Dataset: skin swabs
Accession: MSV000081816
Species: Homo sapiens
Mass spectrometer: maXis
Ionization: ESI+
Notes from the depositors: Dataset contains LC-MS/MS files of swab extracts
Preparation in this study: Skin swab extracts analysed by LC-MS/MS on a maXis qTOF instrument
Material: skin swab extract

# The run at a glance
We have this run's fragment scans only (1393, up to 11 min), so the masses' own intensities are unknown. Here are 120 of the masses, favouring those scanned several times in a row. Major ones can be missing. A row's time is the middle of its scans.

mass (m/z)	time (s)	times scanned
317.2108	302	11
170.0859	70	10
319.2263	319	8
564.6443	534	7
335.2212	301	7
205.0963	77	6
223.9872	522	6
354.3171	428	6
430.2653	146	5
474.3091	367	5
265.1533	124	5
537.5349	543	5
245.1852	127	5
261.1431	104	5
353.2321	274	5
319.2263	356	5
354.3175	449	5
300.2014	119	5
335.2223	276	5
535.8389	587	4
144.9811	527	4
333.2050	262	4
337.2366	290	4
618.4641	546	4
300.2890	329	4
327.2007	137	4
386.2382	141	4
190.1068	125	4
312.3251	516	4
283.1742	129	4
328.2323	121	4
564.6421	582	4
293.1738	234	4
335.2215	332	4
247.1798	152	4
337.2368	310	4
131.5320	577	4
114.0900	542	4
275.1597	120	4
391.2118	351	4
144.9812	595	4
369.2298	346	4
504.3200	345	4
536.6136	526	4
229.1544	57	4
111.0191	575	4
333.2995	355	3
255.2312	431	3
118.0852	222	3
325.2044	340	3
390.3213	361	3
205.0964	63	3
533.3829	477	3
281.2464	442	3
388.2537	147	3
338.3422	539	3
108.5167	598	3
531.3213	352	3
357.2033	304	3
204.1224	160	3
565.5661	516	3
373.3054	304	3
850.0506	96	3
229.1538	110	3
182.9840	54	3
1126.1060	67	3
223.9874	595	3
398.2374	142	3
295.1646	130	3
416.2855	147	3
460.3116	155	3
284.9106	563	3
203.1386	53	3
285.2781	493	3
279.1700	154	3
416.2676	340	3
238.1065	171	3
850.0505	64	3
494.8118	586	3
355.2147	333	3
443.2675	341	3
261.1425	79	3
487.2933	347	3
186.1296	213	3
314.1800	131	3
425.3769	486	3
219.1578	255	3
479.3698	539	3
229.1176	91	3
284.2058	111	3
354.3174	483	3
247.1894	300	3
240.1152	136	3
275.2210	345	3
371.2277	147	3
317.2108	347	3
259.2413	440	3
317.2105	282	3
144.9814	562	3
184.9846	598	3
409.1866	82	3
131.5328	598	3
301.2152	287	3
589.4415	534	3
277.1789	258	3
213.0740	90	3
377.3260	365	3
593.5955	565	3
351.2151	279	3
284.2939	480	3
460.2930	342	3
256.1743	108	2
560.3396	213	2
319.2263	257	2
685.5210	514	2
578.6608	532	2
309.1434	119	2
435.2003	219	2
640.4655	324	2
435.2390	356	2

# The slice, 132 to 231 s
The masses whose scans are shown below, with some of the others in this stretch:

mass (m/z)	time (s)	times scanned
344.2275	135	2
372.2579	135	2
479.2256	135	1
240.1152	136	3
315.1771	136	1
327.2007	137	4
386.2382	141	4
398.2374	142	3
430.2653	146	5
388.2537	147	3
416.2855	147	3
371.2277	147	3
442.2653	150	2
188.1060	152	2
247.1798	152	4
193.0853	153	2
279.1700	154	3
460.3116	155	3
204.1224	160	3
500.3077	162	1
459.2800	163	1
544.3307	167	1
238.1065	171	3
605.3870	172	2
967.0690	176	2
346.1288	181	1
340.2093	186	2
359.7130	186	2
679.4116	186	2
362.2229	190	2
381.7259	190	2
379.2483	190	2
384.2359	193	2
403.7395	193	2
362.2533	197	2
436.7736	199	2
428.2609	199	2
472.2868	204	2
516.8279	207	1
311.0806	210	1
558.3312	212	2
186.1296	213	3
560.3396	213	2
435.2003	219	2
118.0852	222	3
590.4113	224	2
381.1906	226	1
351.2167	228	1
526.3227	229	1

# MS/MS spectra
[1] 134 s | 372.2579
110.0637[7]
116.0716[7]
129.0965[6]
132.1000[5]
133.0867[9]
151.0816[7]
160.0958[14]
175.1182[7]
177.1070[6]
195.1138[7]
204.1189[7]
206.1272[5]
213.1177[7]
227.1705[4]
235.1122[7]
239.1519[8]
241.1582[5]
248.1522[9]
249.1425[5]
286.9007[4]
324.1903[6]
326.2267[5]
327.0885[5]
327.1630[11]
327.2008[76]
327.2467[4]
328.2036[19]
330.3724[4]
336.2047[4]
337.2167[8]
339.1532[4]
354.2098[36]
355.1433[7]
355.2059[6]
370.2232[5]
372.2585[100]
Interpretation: Mass differences fit C2H7N to 327.2008. By mass alone: 116.0716 C5H10NO2+. No formula scored well. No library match.

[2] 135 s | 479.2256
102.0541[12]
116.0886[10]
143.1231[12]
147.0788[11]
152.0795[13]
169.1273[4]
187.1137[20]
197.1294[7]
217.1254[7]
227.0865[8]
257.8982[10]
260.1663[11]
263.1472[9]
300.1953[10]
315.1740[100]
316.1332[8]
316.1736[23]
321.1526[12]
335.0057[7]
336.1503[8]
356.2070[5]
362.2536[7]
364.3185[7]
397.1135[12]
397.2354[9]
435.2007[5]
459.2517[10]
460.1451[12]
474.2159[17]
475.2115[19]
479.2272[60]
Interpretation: Ion formula probably C20H40KO10+. Another ion of the same compound would help confirm this.

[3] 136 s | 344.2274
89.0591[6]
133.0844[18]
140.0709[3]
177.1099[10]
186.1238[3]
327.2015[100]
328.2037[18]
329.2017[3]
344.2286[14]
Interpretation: C14H30O8, seen as [M+NH4]+; assigned to heptaethylene glycol, OCCOCCOCCOCCOCCOCCOCCO. Estimated probability 0.95. Class: Organooxygen compounds.
Fragment ions: 89.0591: C4H9O2+ from *CCOCCO; 133.0844: C6H13O3+ from *CCOCCOCCO; 177.1099: C8H17O4+ from *CCOCCOCCOCCO; 327.2015: C14H31O8+ (NH3 lost); 344.2286: C14H34NO8+ precursor
Ranked candidates for C14H30O8 [M+NH4]+: heptaethylene glycol, OCCOCCOCCOCCOCCOCCOCCO: 95%; something else: 5%

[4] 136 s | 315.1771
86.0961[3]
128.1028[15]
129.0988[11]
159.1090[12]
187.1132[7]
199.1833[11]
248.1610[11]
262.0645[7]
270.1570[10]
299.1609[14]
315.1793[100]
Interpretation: Mass differences fit CH3NO to 270.1570. By mass alone: 86.0961 C5H12N+. Possible markers: 86.0961 (leucine or isoleucine immonium). No formula scored well. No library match.

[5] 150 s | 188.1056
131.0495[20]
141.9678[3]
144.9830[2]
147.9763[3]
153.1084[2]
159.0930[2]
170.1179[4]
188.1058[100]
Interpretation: Candidate ion formulas, none certain: C12H14NO+, score 0.23. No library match.

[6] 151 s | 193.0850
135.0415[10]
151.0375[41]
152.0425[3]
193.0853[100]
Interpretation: The ion is C11H13O3+. Estimated probability 0.98.
Fragment ions: 151.0375: C8H7O3+ (C3H6 lost); 193.0853: C11H13O3+ precursor

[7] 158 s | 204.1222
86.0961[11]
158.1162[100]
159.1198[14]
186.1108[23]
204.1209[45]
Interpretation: The ion is C9H18NO4+. Estimated probability 0.92. Class: Carboxylic acids and derivatives.
Fragment ions: 86.0961: C5H12N+ (C4H6O4 lost); 158.1162: C8H16NO2+ (CH2O2 lost); 186.1108: C9H16NO3+ (H2O lost); 204.1209: C9H18NO4+ precursor

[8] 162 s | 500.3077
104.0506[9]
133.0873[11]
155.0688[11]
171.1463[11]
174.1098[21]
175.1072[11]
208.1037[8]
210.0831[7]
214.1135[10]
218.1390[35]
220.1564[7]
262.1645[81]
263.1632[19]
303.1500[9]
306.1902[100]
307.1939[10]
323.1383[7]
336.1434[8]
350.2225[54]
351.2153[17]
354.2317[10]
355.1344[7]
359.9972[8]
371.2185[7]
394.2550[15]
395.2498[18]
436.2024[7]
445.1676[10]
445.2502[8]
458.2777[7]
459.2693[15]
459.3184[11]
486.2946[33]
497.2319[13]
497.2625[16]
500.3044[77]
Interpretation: The ion is C22H46NO11+. Another ion of the same compound would help confirm this. Estimated probability 0.90.
Fragment ions: 104.0506: C7H6N+; 133.0873: C6H13O3+; 155.0688: C8H11O3+; 218.1390: C10H20NO4+; 220.1564: C10H22NO4+; 262.1645: C12H24NO5+; 263.1632: C16H23O3+; 306.1902: C14H28NO6+ (C8H18O5 lost); 351.2153: C20H31O5+; 486.2946: C21H44NO11+ (CH2 lost); 500.3044: C22H46NO11+ precursor

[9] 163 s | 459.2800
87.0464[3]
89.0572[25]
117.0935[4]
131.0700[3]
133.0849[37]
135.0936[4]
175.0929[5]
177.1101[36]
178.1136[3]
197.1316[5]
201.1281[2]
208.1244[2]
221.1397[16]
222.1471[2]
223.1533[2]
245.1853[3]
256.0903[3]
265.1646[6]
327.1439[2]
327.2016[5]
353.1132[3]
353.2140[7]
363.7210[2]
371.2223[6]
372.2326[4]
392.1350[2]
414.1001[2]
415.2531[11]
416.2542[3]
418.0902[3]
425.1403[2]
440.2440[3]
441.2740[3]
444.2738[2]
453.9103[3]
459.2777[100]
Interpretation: C20H42O11, seen as [M+H]+; assigned to decaethylene glycol, OCCOCCOCCOCCOCCOCCOCCOCCOCCOCCO. Estimated probability 0.91. Class: Organooxygen compounds.
Fragment ions: 131.0700: C6H11O3+; 133.0849: C6H13O3+ from *CCOCCOCCO; 177.1101: C8H17O4+ from *CCOCCOCCOCCO; 197.1316: C15H17+; 201.1281: C14H17O+; 221.1397: C10H21O5+ from *CCOCCOCCOCCOCCO; 223.1533: C10H23O5+ from *CCOCCOCCOCCOCCO; 265.1646: C12H25O6+ from *CCOCCOCCOCCOCCOCCO; 327.2016: C14H31O8+ from *OCCOCCOCCOCCOCCOCCOCCO; 353.2140: C16H33O8+ from *CCOCCOCCOCCOCCOCCOCCOCCO; 415.2531: C18H39O10+ (C2H4O lost); 441.2740: C20H41O10+ (H2O lost); 459.2777: C20H43O11+ precursor
Ranked candidates for C20H42O11 [M+H]+: decaethylene glycol, OCCOCCOCCOCCOCCOCCOCCOCCOCCOCCO: 91%; something else: 9%

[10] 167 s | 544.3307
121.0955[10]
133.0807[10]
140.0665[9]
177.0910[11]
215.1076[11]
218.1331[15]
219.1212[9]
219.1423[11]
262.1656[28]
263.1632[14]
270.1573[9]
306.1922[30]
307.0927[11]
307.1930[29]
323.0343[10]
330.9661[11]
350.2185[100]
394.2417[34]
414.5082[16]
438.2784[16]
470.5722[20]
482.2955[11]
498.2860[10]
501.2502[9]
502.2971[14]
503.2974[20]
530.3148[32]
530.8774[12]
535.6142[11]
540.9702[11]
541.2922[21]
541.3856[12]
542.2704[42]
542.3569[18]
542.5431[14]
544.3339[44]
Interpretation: The ion is C24H50NO12+. Another ion of the same compound would help confirm this. Estimated probability 0.97.
Fragment ions: 177.0910: C11H13O2+; 215.1076: C14H15O2+; 219.1212: C10H19O5+; 262.1656: C12H24NO5+; 263.1632: C16H23O3+; 270.1573: C10H24NO7+; 306.1922: C14H28NO6+; 350.2185: C16H32NO7+ (C8H18O5 lost); 394.2417: C18H36NO8+ (C6H14O4 lost); 482.2955: C22H44NO10+ (C2H6O2 lost); 498.2860: C22H44NO11+ (C2H6O lost); 530.3148: C23H48NO12+ (CH2 lost); 544.3339: C24H50NO12+ precursor

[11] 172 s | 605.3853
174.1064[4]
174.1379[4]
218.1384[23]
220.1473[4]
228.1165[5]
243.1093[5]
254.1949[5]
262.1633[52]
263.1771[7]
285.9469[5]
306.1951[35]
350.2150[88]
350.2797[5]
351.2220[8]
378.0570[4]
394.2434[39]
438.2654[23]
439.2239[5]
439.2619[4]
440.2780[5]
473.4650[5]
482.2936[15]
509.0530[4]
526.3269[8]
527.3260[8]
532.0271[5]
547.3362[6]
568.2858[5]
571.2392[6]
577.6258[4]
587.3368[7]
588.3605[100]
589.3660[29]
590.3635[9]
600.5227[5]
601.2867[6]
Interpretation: The ion is C26H57N2O13+. Another ion of the same compound would help confirm this. Estimated probability 0.95.
Fragment ions: 218.1384: C10H20NO4+; 262.1633: C12H24NO5+; 526.3269: C24H48NO11+; 547.3362: C24H51O13+ (C2H6N2 lost); 588.3605: C26H54NO13+ (NH3 lost)

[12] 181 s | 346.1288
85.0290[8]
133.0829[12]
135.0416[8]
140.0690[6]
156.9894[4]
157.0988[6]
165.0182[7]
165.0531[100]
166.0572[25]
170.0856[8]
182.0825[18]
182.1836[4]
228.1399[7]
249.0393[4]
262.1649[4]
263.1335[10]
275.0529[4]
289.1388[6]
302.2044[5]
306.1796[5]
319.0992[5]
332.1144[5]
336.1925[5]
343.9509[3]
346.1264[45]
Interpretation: Ion formula probably C18H20NO6+. Estimated probability 0.86.
Fragment ions: 85.0290: C4H5O2+; 140.0690: C7H10NO2+; 165.0182: C8H5O4+ (C10H15NO2 lost); 165.0531: C9H9O3+ (C9H11NO3 lost); 182.0825: C9H12NO3+ (C9H8O3 lost); 228.1399: C15H18NO+ (C3H2O5 lost); 249.0393: C12H9O6+ (C6H11N lost); 275.0529: C14H11O6+ (C4H9N lost); 332.1144: C17H18NO6+ (CH2 lost); 346.1264: C18H20NO6+ precursor

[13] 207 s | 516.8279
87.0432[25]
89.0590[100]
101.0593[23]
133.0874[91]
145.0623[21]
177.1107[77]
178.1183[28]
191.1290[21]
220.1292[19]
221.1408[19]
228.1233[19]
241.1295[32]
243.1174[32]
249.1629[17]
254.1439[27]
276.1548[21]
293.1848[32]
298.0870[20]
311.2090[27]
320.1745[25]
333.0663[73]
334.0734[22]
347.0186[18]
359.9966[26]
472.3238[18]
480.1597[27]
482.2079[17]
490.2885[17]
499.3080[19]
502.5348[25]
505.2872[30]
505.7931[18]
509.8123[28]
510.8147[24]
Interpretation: By mass alone: 89.0590 C4H9O2+, 87.0432 C4H7O2+. Possible markers: 89.0590 (polyethylene glycol unit). No formula scored well. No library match.

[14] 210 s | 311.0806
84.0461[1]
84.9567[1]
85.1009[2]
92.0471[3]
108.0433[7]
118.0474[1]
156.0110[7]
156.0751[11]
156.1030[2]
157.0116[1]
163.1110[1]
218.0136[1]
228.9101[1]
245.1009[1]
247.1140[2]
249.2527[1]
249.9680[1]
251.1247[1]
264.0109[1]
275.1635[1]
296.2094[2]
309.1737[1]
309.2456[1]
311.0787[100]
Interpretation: [M+H]+ of C12H14N4O4S: Sulfadimethoxine, COc1cc(NS(=O)(=O)c2ccc(N)cc2)nc(OC)n1, or an isomer much like it. Estimated probability 0.94. Class: Benzene and substituted derivatives.
Fragment ions: 84.0461: C4H6NO+; 108.0433: C6H6NO+; 156.0110: C6H6NO2S+ (C6H9N3O2 lost); 156.0751: C6H10N3O2+ (C6H5NO2S lost); 245.1009: C12H13N4O2+ (H2O2S lost); 311.0787: C12H15N4O4S+ precursor
Ranked candidates for C12H14N4O4S [M+H]+: Sulfadimethoxine, COc1cc(NS(=O)(=O)c2ccc(N)cc2)nc(OC)n1: 43%; Sulfadoxine, COc1ncnc(NS(=O)(=O)c2ccc(N)cc2)c1OC: 7%; sulphamoprine, COc1cc(OC)nc(NS(=O)(=O)c2ccc(N)cc2)n1: 5%; something else: 45%

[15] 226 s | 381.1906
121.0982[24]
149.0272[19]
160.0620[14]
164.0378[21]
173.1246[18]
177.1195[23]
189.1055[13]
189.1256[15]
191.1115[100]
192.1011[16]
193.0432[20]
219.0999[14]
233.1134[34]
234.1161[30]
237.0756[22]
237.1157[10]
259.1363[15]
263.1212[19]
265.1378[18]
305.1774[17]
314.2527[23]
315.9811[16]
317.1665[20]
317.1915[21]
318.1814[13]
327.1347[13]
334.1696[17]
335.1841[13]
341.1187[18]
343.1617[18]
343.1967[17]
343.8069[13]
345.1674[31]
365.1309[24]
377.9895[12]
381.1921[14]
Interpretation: Mass differences fit 2 H2O to 345.1674, CH2O2 to 335.1841. No formula scored well. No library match.

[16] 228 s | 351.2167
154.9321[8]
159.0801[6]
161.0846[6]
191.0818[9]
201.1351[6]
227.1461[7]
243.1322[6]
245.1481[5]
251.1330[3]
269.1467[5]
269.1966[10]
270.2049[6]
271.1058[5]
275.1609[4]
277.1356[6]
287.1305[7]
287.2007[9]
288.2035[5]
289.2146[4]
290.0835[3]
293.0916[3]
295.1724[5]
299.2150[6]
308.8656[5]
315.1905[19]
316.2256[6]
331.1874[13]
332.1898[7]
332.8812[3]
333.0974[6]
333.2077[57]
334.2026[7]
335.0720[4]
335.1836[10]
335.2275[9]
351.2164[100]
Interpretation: C20H31O5+; most likely C20H30O5 as [M+H]+. No structure assigned.

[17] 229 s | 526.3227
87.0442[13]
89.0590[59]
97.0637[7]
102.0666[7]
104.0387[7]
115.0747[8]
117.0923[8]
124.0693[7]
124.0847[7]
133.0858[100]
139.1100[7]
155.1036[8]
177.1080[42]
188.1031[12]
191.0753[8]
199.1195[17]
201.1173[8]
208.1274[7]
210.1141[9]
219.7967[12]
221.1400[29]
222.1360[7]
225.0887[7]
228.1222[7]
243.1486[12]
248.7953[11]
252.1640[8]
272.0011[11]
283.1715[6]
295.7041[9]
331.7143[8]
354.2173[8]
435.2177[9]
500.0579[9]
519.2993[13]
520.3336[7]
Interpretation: By mass alone: 89.0590 C4H9O2+, 87.0442 C4H7O2+. Possible markers: 89.0590 (polyethylene glycol unit). No formula scored well. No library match.

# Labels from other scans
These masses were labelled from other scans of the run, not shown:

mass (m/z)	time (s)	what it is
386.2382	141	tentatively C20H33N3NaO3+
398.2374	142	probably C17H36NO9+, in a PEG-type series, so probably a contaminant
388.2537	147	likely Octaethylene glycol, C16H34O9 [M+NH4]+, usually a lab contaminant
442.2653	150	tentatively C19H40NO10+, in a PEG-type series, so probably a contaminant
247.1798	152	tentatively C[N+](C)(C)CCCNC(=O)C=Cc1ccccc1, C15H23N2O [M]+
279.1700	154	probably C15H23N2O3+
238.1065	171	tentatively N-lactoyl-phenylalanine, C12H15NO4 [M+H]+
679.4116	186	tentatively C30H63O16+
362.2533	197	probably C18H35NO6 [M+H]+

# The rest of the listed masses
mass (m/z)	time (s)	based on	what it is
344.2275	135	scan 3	heptaethylene glycol, C14H30O8 [M+NH4]+, usually a lab contaminant
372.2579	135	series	probably an ethoxylated polymer, one of a series with steps of C2H4O
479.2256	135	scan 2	tentatively C20H40KO10+
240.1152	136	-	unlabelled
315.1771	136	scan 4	unlabelled
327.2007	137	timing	probably [M+H]+ of the molecule that gives 344.2275 (heptaethylene glycol), usually a lab contaminant
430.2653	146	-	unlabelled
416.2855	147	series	probably an ethoxylated polymer, one of a series with steps of C2H4O
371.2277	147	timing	probably [M+H]+ of the molecule that gives 388.2537 (likely Octaethylene glycol), usually a lab contaminant
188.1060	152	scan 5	unlabelled
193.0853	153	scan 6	C11H13O3+
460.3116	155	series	probably an ethoxylated polymer, one of a series with steps of C2H4O
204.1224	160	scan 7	C9H18NO4+
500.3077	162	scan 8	probably C22H46NO11+
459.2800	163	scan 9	decaethylene glycol, C20H42O11 [M+H]+, usually a lab contaminant
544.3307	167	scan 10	probably C24H50NO12+
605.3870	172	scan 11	probably C26H57N2O13+
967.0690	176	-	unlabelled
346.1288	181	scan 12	tentatively C18H20NO6+
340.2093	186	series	probably an ethoxylated polymer, one of a series with steps of C2H4O
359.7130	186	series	probably an ethoxylated polymer, one of a series with steps of C2H4O
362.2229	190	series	probably an ethoxylated polymer, one of a series with steps of C2H4O
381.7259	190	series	probably an ethoxylated polymer, one of a series with steps of C2H4O
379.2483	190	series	probably an ethoxylated polymer, one of a series with steps of C2H4O
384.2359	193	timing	probably [M+Na]+ of the molecule that gives 362.2533 (C18H35NO6)
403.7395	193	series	probably an ethoxylated polymer, one of a series with steps of C2H4O
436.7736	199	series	probably an ethoxylated polymer, one of a series with steps of C2H4O
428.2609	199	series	probably an ethoxylated polymer, one of a series with steps of C2H4O
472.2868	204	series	probably an ethoxylated polymer, one of a series with steps of C2H4O
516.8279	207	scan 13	unlabelled
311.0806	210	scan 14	Sulfadimethoxine or an isomer, C12H14N4O4S [M+H]+, often an added standard
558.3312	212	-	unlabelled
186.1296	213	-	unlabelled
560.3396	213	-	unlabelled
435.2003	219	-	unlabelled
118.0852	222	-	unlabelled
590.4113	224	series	probably an ethoxylated polymer, one of a series with steps of C2H4O
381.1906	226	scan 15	unlabelled
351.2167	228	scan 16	probably C20H30O5 [M+H]+
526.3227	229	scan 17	unlabelled

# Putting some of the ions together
- At 135 s, 2 masses probably come from one molecule, heptaethylene glycol (C14H30O8), usually a lab contaminant: 344.2275 [M+NH4]+ and 327.2007 [M+H]+.
- At 147 s, 2 masses probably come from one molecule, likely Octaethylene glycol (C16H34O9), usually a lab contaminant: 388.2537 [M+NH4]+ and 371.2277 [M+H]+.
- At 197 s, 2 masses probably come from one molecule, C18H35NO6: 362.2533 [M+H]+ and 384.2359 [M+Na]+.